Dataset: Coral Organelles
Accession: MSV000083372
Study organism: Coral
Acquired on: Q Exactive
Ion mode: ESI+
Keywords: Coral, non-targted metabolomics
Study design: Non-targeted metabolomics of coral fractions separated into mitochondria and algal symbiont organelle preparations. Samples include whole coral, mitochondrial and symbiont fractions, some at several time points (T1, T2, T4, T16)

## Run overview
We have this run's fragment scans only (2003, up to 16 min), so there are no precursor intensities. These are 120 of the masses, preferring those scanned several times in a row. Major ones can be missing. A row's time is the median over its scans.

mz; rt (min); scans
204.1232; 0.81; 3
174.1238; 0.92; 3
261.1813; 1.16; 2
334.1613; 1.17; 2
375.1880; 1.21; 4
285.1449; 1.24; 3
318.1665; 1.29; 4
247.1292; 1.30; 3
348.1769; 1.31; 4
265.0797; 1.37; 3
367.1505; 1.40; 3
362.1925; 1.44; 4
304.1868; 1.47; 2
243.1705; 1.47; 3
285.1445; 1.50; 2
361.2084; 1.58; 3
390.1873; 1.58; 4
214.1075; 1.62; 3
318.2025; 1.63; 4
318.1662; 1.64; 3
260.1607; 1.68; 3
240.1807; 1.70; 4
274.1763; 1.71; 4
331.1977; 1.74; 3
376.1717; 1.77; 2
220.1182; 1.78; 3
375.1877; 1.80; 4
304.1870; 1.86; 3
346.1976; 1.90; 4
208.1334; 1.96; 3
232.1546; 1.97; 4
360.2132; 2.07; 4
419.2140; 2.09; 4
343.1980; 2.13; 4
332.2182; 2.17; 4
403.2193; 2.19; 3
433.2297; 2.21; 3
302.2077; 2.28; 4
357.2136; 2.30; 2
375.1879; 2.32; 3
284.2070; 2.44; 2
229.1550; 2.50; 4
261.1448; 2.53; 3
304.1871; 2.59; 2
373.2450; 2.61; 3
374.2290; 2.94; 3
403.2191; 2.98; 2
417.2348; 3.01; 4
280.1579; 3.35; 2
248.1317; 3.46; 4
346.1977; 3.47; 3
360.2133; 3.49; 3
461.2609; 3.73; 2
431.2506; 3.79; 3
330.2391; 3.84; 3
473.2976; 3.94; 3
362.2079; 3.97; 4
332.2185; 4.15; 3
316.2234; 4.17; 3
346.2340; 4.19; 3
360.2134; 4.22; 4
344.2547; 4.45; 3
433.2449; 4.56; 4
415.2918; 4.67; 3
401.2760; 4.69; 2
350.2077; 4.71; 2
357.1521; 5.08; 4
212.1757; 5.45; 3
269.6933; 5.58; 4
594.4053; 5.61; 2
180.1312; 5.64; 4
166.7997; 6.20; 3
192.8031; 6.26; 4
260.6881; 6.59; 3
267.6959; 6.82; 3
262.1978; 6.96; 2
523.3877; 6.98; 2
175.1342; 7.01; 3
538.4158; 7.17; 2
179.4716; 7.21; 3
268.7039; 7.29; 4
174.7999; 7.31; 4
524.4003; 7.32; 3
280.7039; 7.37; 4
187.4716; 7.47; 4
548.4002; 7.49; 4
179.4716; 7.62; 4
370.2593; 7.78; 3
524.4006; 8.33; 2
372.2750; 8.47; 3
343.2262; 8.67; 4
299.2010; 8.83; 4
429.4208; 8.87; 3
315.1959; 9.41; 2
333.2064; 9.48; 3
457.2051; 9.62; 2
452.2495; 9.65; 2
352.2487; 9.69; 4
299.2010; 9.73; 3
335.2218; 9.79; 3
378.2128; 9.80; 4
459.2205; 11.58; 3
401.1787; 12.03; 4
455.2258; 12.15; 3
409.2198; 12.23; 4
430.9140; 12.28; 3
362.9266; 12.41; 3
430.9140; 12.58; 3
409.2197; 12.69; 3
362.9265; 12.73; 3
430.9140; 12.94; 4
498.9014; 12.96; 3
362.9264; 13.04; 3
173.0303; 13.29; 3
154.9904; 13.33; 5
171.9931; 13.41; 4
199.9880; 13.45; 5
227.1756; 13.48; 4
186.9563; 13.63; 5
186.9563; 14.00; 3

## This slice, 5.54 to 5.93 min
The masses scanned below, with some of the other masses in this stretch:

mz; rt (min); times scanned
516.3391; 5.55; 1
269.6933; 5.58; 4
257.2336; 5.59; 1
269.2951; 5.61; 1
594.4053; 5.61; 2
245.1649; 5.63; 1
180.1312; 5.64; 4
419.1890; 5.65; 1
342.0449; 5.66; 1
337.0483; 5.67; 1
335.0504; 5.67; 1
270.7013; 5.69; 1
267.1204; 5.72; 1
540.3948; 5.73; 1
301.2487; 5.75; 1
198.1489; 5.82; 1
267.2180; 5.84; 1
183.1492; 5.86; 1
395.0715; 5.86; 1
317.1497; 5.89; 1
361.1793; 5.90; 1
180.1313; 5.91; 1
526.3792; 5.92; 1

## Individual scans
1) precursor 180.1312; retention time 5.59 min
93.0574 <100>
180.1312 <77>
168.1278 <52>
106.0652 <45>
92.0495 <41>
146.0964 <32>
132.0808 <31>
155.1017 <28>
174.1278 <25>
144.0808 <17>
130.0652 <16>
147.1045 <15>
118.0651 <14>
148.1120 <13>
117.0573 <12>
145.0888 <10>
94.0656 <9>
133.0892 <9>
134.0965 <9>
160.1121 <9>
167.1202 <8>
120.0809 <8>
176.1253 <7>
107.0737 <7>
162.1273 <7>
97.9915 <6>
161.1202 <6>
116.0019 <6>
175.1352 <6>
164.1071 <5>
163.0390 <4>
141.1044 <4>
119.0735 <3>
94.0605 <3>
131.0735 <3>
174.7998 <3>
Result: No formula scored well. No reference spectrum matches.

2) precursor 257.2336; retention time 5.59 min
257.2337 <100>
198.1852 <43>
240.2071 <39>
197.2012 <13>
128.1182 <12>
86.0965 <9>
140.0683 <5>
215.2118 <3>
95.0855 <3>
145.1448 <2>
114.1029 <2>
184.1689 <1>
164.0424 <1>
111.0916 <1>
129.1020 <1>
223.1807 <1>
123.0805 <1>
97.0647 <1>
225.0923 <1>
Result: C13H29N4O+; most likely C13H28N4O as [M+H]+. No structure assigned. Estimated probability 0.93. Likely class: Fatty Acyls.
Peak assignments:
257.2337 C13H29N4O+ (precursor)
240.2071 C13H26N3O+ loss of NH3
215.2118 C12H27N2O+ loss of CH2N2
198.1852 C12H24NO+ loss of CH5N3
197.2012 C12H25N2+ loss of CH4N2O
145.1448 C6H17N4+
128.1182 C6H14N3+
114.1029 C5H12N3+
95.0855 C7H11+
86.0965 C5H12N+

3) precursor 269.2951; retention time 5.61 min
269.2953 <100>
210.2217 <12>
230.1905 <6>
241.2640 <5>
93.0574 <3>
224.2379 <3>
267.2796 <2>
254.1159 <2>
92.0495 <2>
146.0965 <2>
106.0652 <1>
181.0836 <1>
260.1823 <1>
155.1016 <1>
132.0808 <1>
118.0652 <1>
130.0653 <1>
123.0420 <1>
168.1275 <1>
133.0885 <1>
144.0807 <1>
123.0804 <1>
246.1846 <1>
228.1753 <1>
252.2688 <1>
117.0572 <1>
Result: Mass differences fit C2H4 to 241.2640, C2H7N to 224.2379, C3H9N to 210.2217. No formula scored well. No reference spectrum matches.

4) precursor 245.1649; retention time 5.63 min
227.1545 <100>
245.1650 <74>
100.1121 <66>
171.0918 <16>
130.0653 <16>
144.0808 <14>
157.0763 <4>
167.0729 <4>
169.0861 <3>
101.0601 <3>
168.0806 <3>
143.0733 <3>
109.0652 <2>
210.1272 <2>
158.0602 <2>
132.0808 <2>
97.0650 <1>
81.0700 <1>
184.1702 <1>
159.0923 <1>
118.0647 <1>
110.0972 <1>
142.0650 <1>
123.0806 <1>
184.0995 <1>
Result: [M+H]+ of C15H20N2O; best candidate, uncertain: 1-(1H-indol-3-yl)-2-(3-methylbutylamino)ethanone, CC(C)CCNCC(=O)c1c[nH]c2ccccc12. Estimated probability 0.50.
Chance of each structure for C15H20N2O [M+H]+:
1-(1H-indol-3-yl)-2-(3-methylbutylamino)ethanone, CC(C)CCNCC(=O)c1c[nH]c2ccccc12, p=0.50
1-(1H-indol-3-yl)-2-(pentylamino)ethanone, CCCCCNCC(=O)c1c[nH]c2ccccc12, p=0.19
not listed, p=0.31
Peak assignments:
245.1650 C15H21N2O+ (precursor)
227.1545 C15H19N2+ loss of H2O
171.0918 C11H11N2+ loss of C4H10O
157.0763 C10H9N2+ loss of C5H12O
144.0808 C10H10N+
130.0653 C9H8N+
100.1121 C6H14N+

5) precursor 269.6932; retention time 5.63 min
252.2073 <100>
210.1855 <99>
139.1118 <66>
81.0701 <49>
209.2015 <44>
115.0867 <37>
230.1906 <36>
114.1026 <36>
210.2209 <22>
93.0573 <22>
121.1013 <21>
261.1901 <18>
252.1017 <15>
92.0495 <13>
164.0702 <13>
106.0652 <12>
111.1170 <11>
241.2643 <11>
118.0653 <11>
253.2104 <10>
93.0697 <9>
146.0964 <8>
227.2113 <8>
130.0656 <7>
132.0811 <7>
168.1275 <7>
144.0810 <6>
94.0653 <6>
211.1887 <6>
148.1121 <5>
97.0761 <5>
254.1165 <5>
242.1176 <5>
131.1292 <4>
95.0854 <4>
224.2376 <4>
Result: No formula scored well. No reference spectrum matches.

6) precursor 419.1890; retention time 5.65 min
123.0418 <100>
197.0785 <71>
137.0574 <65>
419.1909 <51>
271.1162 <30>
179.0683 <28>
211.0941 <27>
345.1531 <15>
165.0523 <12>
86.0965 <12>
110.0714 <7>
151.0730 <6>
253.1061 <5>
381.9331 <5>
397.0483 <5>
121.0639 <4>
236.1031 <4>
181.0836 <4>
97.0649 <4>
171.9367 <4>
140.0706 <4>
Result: By mass alone: 110.0714 C5H8N3+, 86.0965 C5H12N+. No formula scored well. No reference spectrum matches.

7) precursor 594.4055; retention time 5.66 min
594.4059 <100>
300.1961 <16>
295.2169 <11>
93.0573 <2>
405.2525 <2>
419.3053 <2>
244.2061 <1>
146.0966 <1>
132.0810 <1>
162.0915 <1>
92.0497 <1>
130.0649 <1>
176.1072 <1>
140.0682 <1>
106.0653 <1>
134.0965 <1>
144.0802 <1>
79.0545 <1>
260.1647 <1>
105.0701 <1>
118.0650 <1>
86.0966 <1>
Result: By mass alone: 146.0966 C10H12N+, 134.0965 C9H12N+, 132.0810 C9H10N+, 130.0649 C9H8N+, 106.0653 C7H8N+, 92.0497 C6H6N+. No formula scored well. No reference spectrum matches.

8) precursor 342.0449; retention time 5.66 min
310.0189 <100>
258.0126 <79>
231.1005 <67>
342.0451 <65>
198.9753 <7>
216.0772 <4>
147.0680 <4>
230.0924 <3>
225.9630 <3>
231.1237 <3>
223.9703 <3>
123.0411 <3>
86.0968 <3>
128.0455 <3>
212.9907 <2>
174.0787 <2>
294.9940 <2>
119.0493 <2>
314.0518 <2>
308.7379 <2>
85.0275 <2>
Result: Mass differences fit CH4O to 310.0189. Tentative formulas, best first: C13H17BrN3O3+, score 0.28. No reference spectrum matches.

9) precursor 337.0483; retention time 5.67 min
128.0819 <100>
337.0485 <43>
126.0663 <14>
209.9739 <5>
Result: Ion formula probably C14H16BrN4O+. What was isolated is the M+2 isotope of that ion. Estimated probability 0.51.

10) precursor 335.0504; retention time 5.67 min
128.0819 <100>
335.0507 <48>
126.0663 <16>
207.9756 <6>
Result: C14H16BrN4O+; most likely C14H15BrN4O as [M+H]+. No structure assigned. Estimated probability 0.81. Likely class: Carboxylic acids and derivatives.
Chance of each structure for C14H15BrN4O [M+H]+:
CN1C(=N)N(C)C(Cc2c[nH]c3cc(Br)ccc23)C1=O, p=0.16
CN=C1NC(Cc2c[nH]c3cc(Br)ccc23)C(=O)N1C, p=0.14
not listed, p=0.70
Peak assignments:
335.0507 C14H16BrN4O+ (precursor)
207.9756 C9H7BrN+
128.0819 C5H10N3O+
126.0663 C5H8N3O+

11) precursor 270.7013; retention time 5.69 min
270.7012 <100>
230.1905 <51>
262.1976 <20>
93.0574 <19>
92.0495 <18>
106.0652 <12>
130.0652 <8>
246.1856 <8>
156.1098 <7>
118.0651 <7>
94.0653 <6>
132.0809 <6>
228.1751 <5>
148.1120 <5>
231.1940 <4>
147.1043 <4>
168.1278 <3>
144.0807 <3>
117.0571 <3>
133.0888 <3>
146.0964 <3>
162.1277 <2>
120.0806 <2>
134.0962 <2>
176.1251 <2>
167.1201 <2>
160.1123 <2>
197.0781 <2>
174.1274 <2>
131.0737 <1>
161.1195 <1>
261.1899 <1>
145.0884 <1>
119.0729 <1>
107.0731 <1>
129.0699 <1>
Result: No formula scored well. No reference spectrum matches.

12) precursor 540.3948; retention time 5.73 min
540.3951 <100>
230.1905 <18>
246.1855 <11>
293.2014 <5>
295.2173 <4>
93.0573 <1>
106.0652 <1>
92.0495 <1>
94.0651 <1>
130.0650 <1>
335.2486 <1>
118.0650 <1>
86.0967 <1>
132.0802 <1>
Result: By mass alone: 106.0652 C7H8N+, 94.0651 C6H8N+, 92.0495 C6H6N+. Tentative formulas, best first: C36H50N3O+, score 0.21. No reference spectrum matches.

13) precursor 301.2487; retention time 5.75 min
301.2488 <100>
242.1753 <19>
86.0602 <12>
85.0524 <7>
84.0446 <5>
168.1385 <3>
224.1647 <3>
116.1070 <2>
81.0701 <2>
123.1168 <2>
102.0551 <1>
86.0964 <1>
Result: Ion formula probably C16H33N2O3+. Estimated probability 0.84.
Peak assignments:
301.2488 C16H33N2O3+ (precursor)
242.1753 C13H24NO3+ loss of C3H9N
224.1647 C13H22NO2+
168.1385 C10H18NO+
123.1168 C9H15+
116.1070 C6H14NO+
102.0551 C4H8NO2+
86.0964 C5H12N+
86.0602 C4H8NO+
84.0446 C4H6NO+
81.0701 C6H9+

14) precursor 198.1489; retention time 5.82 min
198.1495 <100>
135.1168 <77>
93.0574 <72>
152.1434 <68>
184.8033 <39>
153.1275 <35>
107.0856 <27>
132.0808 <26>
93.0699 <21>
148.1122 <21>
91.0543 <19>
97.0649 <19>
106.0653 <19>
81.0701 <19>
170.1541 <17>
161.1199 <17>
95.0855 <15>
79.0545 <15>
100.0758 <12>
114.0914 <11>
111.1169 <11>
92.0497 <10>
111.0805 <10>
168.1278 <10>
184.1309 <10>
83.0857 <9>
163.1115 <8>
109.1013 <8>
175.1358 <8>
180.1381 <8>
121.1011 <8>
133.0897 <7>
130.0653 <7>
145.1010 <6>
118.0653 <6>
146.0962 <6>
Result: Ion formula C11H20NO2+; adduct and structure open. Estimated probability 0.98.
Chance of each structure for C11H19NO2 [M+H]+:
azacyclododecane-2,12-dione, O=C1CCCCCCCCCC(=O)N1, p=0.16
not listed, p=0.84
Peak assignments:
198.1495 C11H20NO2+ (precursor)
180.1381 C11H18NO+ loss of H2O
170.1541 C10H20NO+ loss of CO
163.1115 C11H15O+ loss of H2O + NH3
161.1199 C11H15N+•
153.1275 C10H17O+ loss of CH3NO
152.1434 C10H18N+ loss of CH2O2
148.1122 C10H14N+
146.0962 C10H12N+
145.1010 C11H13+ loss of 2 H2O + NH3
135.1168 C10H15+ loss of CH5NO2
132.0808 C9H10N+
121.1011 C9H13+ loss of C2H7NO2
118.0653 C8H8N+
114.0914 C6H12NO+ loss of C5H8O
111.1169 C8H15+ loss of C3H5NO2
111.0805 C7H11O+ loss of C4H9NO
109.1013 C8H13+ loss of C3H7NO2
107.0856 C8H11+ loss of C3H9NO2
106.0653 C7H8N+
100.0758 C5H10NO+ loss of C6H10O
97.0649 C6H9O+
95.0855 C7H11+
93.0699 C7H9+
93.0574 C6H7N+•
92.0497 C6H6N+
91.0543 C7H7+
83.0857 C6H11+
81.0701 C6H9+
79.0545 C6H7+

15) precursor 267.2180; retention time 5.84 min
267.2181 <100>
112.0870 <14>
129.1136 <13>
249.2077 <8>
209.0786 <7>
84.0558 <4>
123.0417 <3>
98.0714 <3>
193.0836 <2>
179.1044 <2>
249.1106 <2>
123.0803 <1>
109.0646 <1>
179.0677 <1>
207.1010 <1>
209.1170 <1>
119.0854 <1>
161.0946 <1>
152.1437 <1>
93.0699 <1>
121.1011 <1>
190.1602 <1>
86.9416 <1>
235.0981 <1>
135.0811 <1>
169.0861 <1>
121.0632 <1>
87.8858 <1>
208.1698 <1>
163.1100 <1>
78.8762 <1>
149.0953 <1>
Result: Mass differences fit H2O to 249.2077. Tentative formulas, best first: C14H27N4O+, score 0.85. If right, neutral C14H26N4O, [M+H]+. Assuming C14H27N4O+: assigned ions: 249.2077 C14H25N4+, 208.1698 C13H22NO+, 152.1437 C10H18N+, 135.0811 C9H11O+, 129.1136 C5H13N4+, 123.0803 C8H11O+, 121.1011 C9H13+, 119.0854 C9H11+, 112.0870 C5H10N3+, 109.0646 C7H9O+, 98.0714 C4H8N3+, 93.0699 C7H9+, 84.0558 C3H6N3+. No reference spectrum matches.

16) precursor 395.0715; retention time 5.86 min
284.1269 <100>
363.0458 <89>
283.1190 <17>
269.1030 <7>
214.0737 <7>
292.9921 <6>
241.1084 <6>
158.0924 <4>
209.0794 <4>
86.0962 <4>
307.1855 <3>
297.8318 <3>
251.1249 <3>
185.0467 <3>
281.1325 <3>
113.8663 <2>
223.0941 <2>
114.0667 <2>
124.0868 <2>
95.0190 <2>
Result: Mass differences fit CH4O to 363.0458. Tentative formulas, best first: C16H20BrN4O3+, score 0.16. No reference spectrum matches.

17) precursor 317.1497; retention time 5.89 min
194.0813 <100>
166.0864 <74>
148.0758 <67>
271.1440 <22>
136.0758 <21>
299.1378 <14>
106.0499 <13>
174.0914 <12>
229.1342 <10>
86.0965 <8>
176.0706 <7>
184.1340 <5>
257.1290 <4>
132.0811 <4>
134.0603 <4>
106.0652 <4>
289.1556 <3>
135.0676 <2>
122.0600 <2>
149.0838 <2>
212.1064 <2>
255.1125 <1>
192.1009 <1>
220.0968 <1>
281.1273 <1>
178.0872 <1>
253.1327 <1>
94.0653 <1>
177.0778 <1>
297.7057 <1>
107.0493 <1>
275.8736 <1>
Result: C17H21N2O4+; most likely C17H20N2O4 as [M+H]+. No structure assigned. Estimated probability 0.84.
Chance of each structure for C17H20N2O4 [M+H]+:
Cc1c(C=O)[nH]c(Cc2[nH]c(C=O)c(C)c2CCC(=O)O)c1C (in silico), p=0.13
Cc1c(C=O)[nH]c(Cc2[nH]c(C=O)c(CCC(=O)O)c2C)c1C (in silico), p=0.03
not listed, p=0.84
Peak assignments:
271.1440 C16H19N2O2+ loss of CH2O2
257.1290 C15H17N2O2+ loss of C2H4O2
229.1342 C14H17N2O+ loss of C3H4O3
194.0813 C10H12NO3+
176.0706 C10H10NO2+
174.0914 C11H12NO+
166.0864 C9H12NO2+
148.0758 C9H10NO+
136.0758 C8H10NO+
134.0603 C8H8NO+
132.0811 C9H10N+
106.0499 C3H8NO3+
86.0965 C5H12N+

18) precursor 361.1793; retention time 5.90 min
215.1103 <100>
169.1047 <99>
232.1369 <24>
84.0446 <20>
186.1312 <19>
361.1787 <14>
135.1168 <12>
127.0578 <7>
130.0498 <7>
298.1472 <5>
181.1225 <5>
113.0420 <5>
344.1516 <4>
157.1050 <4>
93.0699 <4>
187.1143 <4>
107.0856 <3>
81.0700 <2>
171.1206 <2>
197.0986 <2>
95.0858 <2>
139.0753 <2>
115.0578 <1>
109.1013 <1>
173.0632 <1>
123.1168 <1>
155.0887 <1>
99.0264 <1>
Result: Ion formula probably C16H29N2O5S+. Estimated probability 0.51.
Peak assignments:
361.1787 C16H29N2O5S+ (precursor)
298.1472 C15H24NO3S+ loss of CH5NO2
232.1369 C11H22NO2S+
215.1103 C11H19O2S+
186.1312 C10H20NS+
181.1225 C11H17O2+
169.1047 C10H17S+
157.1050 C9H17S+
135.1168 C10H15+
130.0498 C5H8NO3+
127.0578 C7H11S+
113.0420 C6H9S+
84.0446 C4H6NO+

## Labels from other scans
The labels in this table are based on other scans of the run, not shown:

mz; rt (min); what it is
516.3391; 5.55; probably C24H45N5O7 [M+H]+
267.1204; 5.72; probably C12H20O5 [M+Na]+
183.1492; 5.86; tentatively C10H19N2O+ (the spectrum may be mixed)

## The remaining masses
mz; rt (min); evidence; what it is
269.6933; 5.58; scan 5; unknown
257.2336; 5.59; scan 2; probably C13H28N4O [M+H]+
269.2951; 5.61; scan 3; unknown
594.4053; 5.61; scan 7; unknown
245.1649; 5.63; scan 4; tentatively 1-(1H-indol-3-yl)-2-(3-methylbutylamino)ethanone, C15H20N2O [M+H]+
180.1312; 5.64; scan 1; unknown
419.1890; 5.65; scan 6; unknown
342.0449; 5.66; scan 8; unknown
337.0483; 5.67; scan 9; perhaps an isotope peak of C14H16BrN4O+
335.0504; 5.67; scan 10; probably C14H15BrN4O [M+H]+
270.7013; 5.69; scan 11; unknown
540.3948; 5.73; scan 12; unknown
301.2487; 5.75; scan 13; tentatively C16H33N2O3+
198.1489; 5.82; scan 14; C11H20NO2+
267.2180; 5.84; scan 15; unknown
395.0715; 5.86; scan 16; unknown
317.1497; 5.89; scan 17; probably C17H20N2O4 [M+H]+
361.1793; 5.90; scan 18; tentatively C16H29N2O5S+
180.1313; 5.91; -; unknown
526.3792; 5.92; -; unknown